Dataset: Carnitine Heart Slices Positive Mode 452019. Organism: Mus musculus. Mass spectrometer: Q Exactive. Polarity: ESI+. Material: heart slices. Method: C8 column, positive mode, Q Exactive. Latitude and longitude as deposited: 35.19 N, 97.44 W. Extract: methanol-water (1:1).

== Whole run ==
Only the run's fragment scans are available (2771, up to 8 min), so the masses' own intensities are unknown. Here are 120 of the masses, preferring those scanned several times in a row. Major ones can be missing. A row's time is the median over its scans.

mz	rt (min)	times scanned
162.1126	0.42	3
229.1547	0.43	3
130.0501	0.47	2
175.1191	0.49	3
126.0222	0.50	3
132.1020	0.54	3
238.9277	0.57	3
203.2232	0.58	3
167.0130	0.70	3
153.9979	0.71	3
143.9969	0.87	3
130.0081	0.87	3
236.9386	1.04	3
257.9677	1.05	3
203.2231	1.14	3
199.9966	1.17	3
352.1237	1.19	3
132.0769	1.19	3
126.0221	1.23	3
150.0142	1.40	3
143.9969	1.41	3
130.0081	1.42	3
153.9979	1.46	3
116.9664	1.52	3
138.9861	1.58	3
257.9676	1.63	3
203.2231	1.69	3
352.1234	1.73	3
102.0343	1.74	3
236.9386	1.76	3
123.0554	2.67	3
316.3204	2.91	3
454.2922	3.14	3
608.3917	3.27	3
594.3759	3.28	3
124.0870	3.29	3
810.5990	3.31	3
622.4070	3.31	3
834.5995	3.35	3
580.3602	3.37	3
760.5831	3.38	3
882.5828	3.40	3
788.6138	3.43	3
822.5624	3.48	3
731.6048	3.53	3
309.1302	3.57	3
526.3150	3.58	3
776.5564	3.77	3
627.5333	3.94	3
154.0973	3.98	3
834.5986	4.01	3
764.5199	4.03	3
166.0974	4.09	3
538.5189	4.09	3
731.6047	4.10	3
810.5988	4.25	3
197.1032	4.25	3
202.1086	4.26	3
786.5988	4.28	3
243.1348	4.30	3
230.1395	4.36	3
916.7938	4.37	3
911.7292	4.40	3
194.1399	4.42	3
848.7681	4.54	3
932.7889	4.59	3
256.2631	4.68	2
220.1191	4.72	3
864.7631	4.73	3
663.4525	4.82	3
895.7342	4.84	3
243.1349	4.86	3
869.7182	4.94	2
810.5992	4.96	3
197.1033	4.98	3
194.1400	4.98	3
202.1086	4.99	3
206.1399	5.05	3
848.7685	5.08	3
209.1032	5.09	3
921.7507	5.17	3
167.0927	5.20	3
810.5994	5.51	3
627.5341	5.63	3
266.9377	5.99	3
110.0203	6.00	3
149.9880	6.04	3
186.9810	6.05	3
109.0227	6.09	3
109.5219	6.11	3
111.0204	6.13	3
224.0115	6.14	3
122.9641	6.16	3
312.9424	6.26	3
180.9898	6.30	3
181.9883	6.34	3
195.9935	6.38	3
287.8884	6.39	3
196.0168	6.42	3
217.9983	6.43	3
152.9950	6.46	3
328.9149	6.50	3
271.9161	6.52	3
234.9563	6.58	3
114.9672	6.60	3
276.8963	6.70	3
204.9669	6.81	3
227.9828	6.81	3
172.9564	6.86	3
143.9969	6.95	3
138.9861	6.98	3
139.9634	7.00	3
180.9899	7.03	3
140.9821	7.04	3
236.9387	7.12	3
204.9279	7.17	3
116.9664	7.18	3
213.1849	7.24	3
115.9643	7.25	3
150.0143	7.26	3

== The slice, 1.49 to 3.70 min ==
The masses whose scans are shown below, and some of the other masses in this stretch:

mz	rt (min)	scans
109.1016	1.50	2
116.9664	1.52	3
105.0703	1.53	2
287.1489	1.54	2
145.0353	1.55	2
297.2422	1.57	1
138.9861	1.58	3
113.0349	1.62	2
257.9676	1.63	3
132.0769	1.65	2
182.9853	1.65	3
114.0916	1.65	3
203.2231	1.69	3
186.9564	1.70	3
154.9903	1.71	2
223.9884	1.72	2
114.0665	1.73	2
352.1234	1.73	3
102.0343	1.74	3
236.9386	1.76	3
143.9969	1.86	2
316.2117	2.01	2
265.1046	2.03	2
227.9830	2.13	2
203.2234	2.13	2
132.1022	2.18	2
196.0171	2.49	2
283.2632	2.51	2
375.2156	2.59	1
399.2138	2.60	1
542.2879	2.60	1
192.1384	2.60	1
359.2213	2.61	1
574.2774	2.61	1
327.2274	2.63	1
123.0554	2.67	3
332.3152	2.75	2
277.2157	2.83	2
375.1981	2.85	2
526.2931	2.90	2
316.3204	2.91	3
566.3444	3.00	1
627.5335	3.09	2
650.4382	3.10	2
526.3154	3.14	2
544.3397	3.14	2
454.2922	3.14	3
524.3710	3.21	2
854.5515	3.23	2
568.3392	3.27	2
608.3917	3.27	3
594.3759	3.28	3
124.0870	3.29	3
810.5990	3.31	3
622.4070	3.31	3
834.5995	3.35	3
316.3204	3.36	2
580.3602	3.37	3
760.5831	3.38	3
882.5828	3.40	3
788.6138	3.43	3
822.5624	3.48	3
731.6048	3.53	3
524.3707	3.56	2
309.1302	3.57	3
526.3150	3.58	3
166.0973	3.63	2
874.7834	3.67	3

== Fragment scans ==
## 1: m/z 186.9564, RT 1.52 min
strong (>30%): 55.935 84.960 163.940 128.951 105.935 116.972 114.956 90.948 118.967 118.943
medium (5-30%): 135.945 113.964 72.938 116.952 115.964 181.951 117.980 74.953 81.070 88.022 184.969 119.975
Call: Likely inorganic or metal-containing ion.

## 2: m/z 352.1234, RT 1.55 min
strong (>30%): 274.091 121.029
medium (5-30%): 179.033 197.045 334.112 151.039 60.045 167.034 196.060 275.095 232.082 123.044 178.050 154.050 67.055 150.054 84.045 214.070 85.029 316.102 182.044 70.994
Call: Likely formula C13H21NO10 ([M+H]+, ion C13H22NO10+).

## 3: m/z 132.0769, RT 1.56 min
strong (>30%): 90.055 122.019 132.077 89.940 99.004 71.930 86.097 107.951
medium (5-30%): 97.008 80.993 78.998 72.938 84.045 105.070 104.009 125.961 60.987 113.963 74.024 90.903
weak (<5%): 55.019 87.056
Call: [M+H]+ of C4H9N3O2, probably Creatine, CN(CC(=O)O)C(=N)N. Some main peaks are unassigned, so the spectrum may be mixed.

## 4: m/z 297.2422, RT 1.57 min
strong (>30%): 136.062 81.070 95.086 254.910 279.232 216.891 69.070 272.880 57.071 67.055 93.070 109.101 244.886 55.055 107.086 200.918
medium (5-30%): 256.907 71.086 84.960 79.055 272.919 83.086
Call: Composition C18H33O3+; not identified further.
Annotated peaks: 279.232 C18H31O2+ (H2O lost) | 109.101 C8H13+ | 107.086 C8H11+ | 95.086 C7H11+ | 93.070 C7H9+ | 83.086 C6H11+ | 81.070 C6H9+ | 79.055 C6H7+ | 71.086 C5H11+ | 69.070 C5H9+ | 67.055 C5H7+ | 57.071 C4H9+ | 55.055 C4H7+

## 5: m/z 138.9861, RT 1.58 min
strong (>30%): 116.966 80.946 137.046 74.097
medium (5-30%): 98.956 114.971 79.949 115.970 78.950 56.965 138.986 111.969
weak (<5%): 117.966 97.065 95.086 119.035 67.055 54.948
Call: Likely inorganic or metal-containing ion.

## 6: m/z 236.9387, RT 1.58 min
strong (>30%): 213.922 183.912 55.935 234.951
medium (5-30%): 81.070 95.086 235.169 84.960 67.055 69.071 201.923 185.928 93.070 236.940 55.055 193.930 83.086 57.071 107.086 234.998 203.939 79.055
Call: Likely inorganic or metal-containing ion. This scan alone may not settle the call.

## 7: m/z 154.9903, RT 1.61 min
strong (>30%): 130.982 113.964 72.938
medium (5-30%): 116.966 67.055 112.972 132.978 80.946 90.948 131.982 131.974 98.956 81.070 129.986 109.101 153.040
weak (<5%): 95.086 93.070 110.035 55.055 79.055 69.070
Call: Reads as iron adduct ion (FeC4H7N2O+). This scan alone may not settle the call.

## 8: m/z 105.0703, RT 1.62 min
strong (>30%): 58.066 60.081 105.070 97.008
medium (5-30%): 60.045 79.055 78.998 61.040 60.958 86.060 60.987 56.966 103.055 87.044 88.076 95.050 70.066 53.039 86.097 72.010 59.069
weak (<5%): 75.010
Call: Tentative composition C8H9+. May be an in-source fragment.

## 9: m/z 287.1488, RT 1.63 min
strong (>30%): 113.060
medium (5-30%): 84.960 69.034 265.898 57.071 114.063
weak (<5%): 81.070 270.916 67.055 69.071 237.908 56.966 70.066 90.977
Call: [M+H]+ of C14H22O6, probably C=C(C)C(=O)OCCOCCOCCOC(=O)C(=C)C.
Ranked candidates for C14H22O6 [M+H]+: C=C(C)C(=O)OCCOCCOCCOC(=O)C(=C)C 71% | not listed 29%
Annotated peaks: 113.060 C6H9O2+ (*CCOC(=O)C(=C)C) | 81.070 C6H9+ | 69.034 C4H5O+ (*C(=O)C(=C)C) | 57.071 C4H9+

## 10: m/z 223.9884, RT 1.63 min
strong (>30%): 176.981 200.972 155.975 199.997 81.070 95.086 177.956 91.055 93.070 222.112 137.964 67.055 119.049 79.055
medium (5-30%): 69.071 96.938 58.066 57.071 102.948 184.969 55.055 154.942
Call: Likely inorganic or metal-containing ion. This scan alone may not settle the call.

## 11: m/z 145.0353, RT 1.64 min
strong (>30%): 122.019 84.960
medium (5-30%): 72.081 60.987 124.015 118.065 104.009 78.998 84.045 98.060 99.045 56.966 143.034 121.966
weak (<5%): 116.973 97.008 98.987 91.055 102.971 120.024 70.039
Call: No confident formula. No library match.

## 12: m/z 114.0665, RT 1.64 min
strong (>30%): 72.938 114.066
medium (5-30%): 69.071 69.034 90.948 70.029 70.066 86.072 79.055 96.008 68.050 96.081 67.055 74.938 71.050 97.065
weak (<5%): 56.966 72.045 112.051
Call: Tentative composition C4H8N3O+.

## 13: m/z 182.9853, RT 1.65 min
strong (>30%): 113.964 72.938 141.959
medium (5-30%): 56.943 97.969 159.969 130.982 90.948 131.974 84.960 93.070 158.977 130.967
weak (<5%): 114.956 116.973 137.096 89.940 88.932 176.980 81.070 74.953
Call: Likely inorganic or metal-containing ion.

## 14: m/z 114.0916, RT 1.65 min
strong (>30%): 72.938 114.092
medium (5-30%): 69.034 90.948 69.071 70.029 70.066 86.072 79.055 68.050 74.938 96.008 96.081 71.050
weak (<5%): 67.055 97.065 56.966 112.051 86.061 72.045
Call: Likely formula C6H11NO ([M+H]+, ion C6H12NO+).

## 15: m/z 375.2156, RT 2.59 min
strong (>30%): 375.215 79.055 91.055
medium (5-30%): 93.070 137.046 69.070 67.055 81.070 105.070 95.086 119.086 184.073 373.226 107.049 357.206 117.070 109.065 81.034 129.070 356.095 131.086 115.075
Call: Precursor loses H2O to 357.206. Fragments with one fitting formula: 131.086 C10H11+, 129.070 C10H9+, 119.086 C9H11+, 117.070 C9H9+, 115.075 C6H11O2+, 109.065 C7H9O+, 107.049 C7H7O+, 105.070 C8H9+, 95.086 C7H11+, 93.070 C7H9+, 91.055 C7H7+, 81.070 C6H9+, 81.034 C5H5O+, 79.055 C6H7+, 69.070 C5H9+, 67.055 C5H7+. Often a marker: 91.055 (benzyl or tropylium); isomers are possible. No confident formula. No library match.

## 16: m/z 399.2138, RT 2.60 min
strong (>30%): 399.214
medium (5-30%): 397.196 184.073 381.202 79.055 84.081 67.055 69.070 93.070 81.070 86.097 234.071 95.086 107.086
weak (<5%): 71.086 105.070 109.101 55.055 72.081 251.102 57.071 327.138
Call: Fragments with one fitting formula: 109.101 C8H13+, 107.086 C8H11+, 105.070 C8H9+, 95.086 C7H11+, 93.070 C7H9+, 86.097 C5H12N+, 84.081 C5H10N+, 81.070 C6H9+, 79.055 C6H7+, 72.081 C4H10N+, 71.086 C5H11+, 69.070 C5H9+, 67.055 C5H7+, 57.071 C4H9+, 55.055 C4H7+. Often a marker: 84.081 (lysine or pipecolate immonium); isomers are possible. No confident formula. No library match.

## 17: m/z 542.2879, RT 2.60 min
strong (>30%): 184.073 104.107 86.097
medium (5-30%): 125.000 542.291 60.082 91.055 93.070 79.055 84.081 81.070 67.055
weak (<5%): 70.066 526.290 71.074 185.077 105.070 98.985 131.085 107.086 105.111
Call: Ranked ion formulas (unconfirmed): C27H45NO8P+, score 0.79. If right, neutral C27H44NO8P, [M+H]+. If C27H45NO8P+: assigned product ions: 184.073 C5H15NO4P+, 125.000 C2H6O4P+, 104.107 C5H14NO+, 93.070 C7H9+, 91.055 C7H7+, 86.097 C5H12N+, 84.081 C5H10N+, 81.070 C6H9+, 79.055 C6H7+, 70.066 C4H8N+, 67.055 C5H7+, 60.082 C3H10N+. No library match.

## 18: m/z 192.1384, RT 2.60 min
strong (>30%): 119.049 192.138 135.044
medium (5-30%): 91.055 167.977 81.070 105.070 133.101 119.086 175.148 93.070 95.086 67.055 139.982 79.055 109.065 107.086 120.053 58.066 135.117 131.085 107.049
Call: Tentative composition C12H18NO+.
Annotated peaks: 192.138 C12H18NO+ precursor | 135.117 C10H15+ (C2H3NO lost) | 133.101 C10H13+ (C2H5NO lost) | 131.085 C10H11+ (C2H7NO lost) | 119.086 C9H11+ (C3H7NO lost) | 119.049 C8H7O+ (C4H11N lost) | 109.065 C7H9O+ (C5H9N lost) | 107.086 C8H11+ (C4H7NO lost) | 107.049 C7H7O+ (C5H11N lost) | 105.070 C8H9+ (C4H9NO lost) | 95.086 C7H11+ (C5H7NO lost) | 93.070 C7H9+ (C5H9NO lost) | 91.055 C7H7+ | 81.070 C6H9+ | 79.055 C6H7+ | 67.055 C5H7+ | 58.066 C3H8N+

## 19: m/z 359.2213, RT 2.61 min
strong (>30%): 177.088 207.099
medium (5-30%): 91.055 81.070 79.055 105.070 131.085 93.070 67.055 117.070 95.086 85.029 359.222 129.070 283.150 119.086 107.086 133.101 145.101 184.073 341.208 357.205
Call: Composition C22H31O4+; not identified further.
Annotated peaks: 359.222 C22H31O4+ precursor | 145.101 C11H13+ | 133.101 C10H13+ | 131.085 C10H11+ | 129.070 C10H9+ | 119.086 C9H11+ | 117.070 C9H9+ | 107.086 C8H11+ | 105.070 C8H9+ | 95.086 C7H11+ | 93.070 C7H9+ | 91.055 C7H7+ | 85.029 C4H5O2+ | 81.070 C6H9+ | 79.055 C6H7+ | 67.055 C5H7+

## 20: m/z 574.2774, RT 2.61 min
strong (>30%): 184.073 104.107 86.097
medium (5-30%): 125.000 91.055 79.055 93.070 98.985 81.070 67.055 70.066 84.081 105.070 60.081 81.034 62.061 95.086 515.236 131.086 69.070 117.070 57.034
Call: Fragments with one fitting formula: 131.086 C10H11+, 117.070 C9H9+, 105.070 C8H9+, 104.107 C5H14NO+, 95.086 C7H11+, 93.070 C7H9+, 91.055 C7H7+, 86.097 C5H12N+, 84.081 C5H10N+, 81.070 C6H9+, 81.034 C5H5O+, 79.055 C6H7+, 70.066 C4H8N+, 69.070 C5H9+, 67.055 C5H7+, 62.061 C2H8NO+, 60.081 C3H10N+, 57.034 C3H5O+. Often a marker: 104.107 (choline), 91.055 (benzyl or tropylium), 84.081 (lysine or pipecolate immonium); isomers are possible. No confident formula. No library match.

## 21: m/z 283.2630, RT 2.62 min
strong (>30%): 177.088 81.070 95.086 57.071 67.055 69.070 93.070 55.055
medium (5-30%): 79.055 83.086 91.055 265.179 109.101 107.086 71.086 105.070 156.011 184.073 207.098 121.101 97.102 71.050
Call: Fragments with one fitting formula: 109.101 C8H13+, 97.102 C7H13+, 95.086 C7H11+, 83.086 C6H11+, 81.070 C6H9+, 79.055 C6H7+, 71.086 C5H11+, 71.050 C4H7O+, 69.070 C5H9+, 67.055 C5H7+, 57.071 C4H9+, 55.055 C4H7+. No confident formula. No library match.

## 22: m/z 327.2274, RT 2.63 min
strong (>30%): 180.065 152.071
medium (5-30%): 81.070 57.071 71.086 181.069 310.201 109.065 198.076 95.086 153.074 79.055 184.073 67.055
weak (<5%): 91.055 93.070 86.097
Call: Likely formula C17H27NO4 ([M+NH4]+, ion C17H31N2O4+).
Annotated peaks: 310.201 C17H28NO4+ (NH3 lost) | 198.076 C9H12NO4+ | 152.071 C8H10NO2+ | 109.065 C7H9O+ | 95.086 C7H11+ | 81.070 C6H9+ | 79.055 C6H7+ | 71.086 C5H11+ | 67.055 C5H7+ | 57.071 C4H9+

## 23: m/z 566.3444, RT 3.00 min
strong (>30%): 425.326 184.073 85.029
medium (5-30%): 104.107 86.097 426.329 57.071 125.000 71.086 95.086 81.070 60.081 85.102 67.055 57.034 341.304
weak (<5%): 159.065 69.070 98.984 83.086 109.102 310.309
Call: Composition C27H53NO9P+; not identified further.
Annotated peaks: 184.073 C5H15NO4P+ | 159.065 C7H11O4+ | 125.000 C2H6O4P+ | 104.107 C5H14NO+ | 98.984 H4O4P+ | 95.086 C7H11+ | 86.097 C5H12N+ | 85.102 C6H13+ | 85.029 C4H5O2+ | 83.086 C6H11+ | 81.070 C6H9+ | 71.086 C5H11+ | 69.070 C5H9+ | 67.055 C5H7+ | 60.081 C3H10N+ | 57.071 C4H9+ | 57.034 C3H5O+

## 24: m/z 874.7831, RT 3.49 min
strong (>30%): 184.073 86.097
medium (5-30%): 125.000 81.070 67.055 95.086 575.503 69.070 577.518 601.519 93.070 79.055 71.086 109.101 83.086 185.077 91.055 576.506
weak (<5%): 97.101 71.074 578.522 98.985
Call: Fragments with one fitting formula: 109.101 C8H13+, 95.086 C7H11+, 93.070 C7H9+, 91.055 C7H7+, 86.097 C5H12N+, 83.086 C6H11+, 81.070 C6H9+, 79.055 C6H7+, 71.086 C5H11+, 69.070 C5H9+, 67.055 C5H7+. No confident formula. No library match.

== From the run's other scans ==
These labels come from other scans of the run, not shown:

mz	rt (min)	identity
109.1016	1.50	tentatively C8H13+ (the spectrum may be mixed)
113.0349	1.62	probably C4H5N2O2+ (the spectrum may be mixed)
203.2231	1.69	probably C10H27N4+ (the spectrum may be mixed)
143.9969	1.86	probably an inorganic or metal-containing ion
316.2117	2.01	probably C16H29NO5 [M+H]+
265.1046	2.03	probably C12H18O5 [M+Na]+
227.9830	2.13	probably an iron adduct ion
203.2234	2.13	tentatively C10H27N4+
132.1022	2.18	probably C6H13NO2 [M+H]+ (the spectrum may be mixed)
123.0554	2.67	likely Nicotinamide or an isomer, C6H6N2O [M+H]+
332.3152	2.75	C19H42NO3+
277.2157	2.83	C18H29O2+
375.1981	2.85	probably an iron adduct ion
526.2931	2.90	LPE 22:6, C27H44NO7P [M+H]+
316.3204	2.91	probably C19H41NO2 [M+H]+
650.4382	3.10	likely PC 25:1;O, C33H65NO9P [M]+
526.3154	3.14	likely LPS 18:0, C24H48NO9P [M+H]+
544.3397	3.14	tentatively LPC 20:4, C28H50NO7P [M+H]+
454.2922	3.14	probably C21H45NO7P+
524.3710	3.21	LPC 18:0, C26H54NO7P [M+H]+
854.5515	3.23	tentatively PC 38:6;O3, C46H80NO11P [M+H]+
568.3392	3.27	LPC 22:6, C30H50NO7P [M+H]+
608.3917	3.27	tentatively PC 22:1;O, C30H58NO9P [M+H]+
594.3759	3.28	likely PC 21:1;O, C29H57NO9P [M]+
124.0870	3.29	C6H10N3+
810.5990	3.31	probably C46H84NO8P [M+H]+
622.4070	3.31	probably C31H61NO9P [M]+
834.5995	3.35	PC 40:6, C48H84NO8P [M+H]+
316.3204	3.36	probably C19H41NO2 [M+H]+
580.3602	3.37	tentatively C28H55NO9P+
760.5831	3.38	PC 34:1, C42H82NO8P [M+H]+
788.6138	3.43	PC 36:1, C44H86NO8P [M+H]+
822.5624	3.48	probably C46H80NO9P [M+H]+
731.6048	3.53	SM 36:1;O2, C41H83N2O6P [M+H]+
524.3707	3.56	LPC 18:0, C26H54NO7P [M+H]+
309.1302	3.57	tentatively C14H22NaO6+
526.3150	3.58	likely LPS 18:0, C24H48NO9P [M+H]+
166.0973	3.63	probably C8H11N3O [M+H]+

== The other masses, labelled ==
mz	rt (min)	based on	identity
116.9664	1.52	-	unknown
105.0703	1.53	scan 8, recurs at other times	tentatively C8H9+ (perhaps background, or a peak's tail)
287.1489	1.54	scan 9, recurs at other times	likely C=C(C)C(=O)OCCOCCOCCOC(=O)C(=C)C, C14H22O6 [M+H]+, usually a lab contaminant (perhaps background, or a peak's tail)
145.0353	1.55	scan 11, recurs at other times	unknown (perhaps background, or a peak's tail)
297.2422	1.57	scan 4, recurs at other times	C18H33O3+ (perhaps background, or a peak's tail)
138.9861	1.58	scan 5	probably an inorganic or metal-containing ion
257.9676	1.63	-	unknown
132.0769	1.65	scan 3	likely Creatine, C4H9N3O2 [M+H]+ (the spectrum may be mixed)
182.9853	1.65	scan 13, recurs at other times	probably an inorganic or metal-containing ion (perhaps background, or a peak's tail)
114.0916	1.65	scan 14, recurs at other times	probably C6H11NO [M+H]+ (perhaps background, or a peak's tail)
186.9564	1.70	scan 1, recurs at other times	probably an inorganic or metal-containing ion (perhaps background, or a peak's tail)
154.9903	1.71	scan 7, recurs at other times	probably an iron adduct ion (perhaps background, or a peak's tail)
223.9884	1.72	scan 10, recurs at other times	probably an inorganic or metal-containing ion (perhaps background, or a peak's tail)
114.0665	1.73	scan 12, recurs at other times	tentatively C4H8N3O+ (perhaps background, or a peak's tail)
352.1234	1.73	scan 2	probably C13H21NO10 [M+H]+
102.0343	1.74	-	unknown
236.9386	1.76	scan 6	probably an inorganic or metal-containing ion
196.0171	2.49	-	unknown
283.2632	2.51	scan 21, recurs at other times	unknown (perhaps background, or a peak's tail)
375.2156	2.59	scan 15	unknown
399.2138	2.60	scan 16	unknown
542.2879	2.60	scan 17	unknown
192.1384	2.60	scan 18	tentatively C12H18NO+
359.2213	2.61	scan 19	C22H31O4+
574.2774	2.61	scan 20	unknown
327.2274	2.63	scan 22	probably C17H27NO4 [M+NH4]+
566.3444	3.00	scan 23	C27H53NO9P+
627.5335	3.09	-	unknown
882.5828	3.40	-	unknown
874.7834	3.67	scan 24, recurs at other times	unknown (perhaps background, or a peak's tail)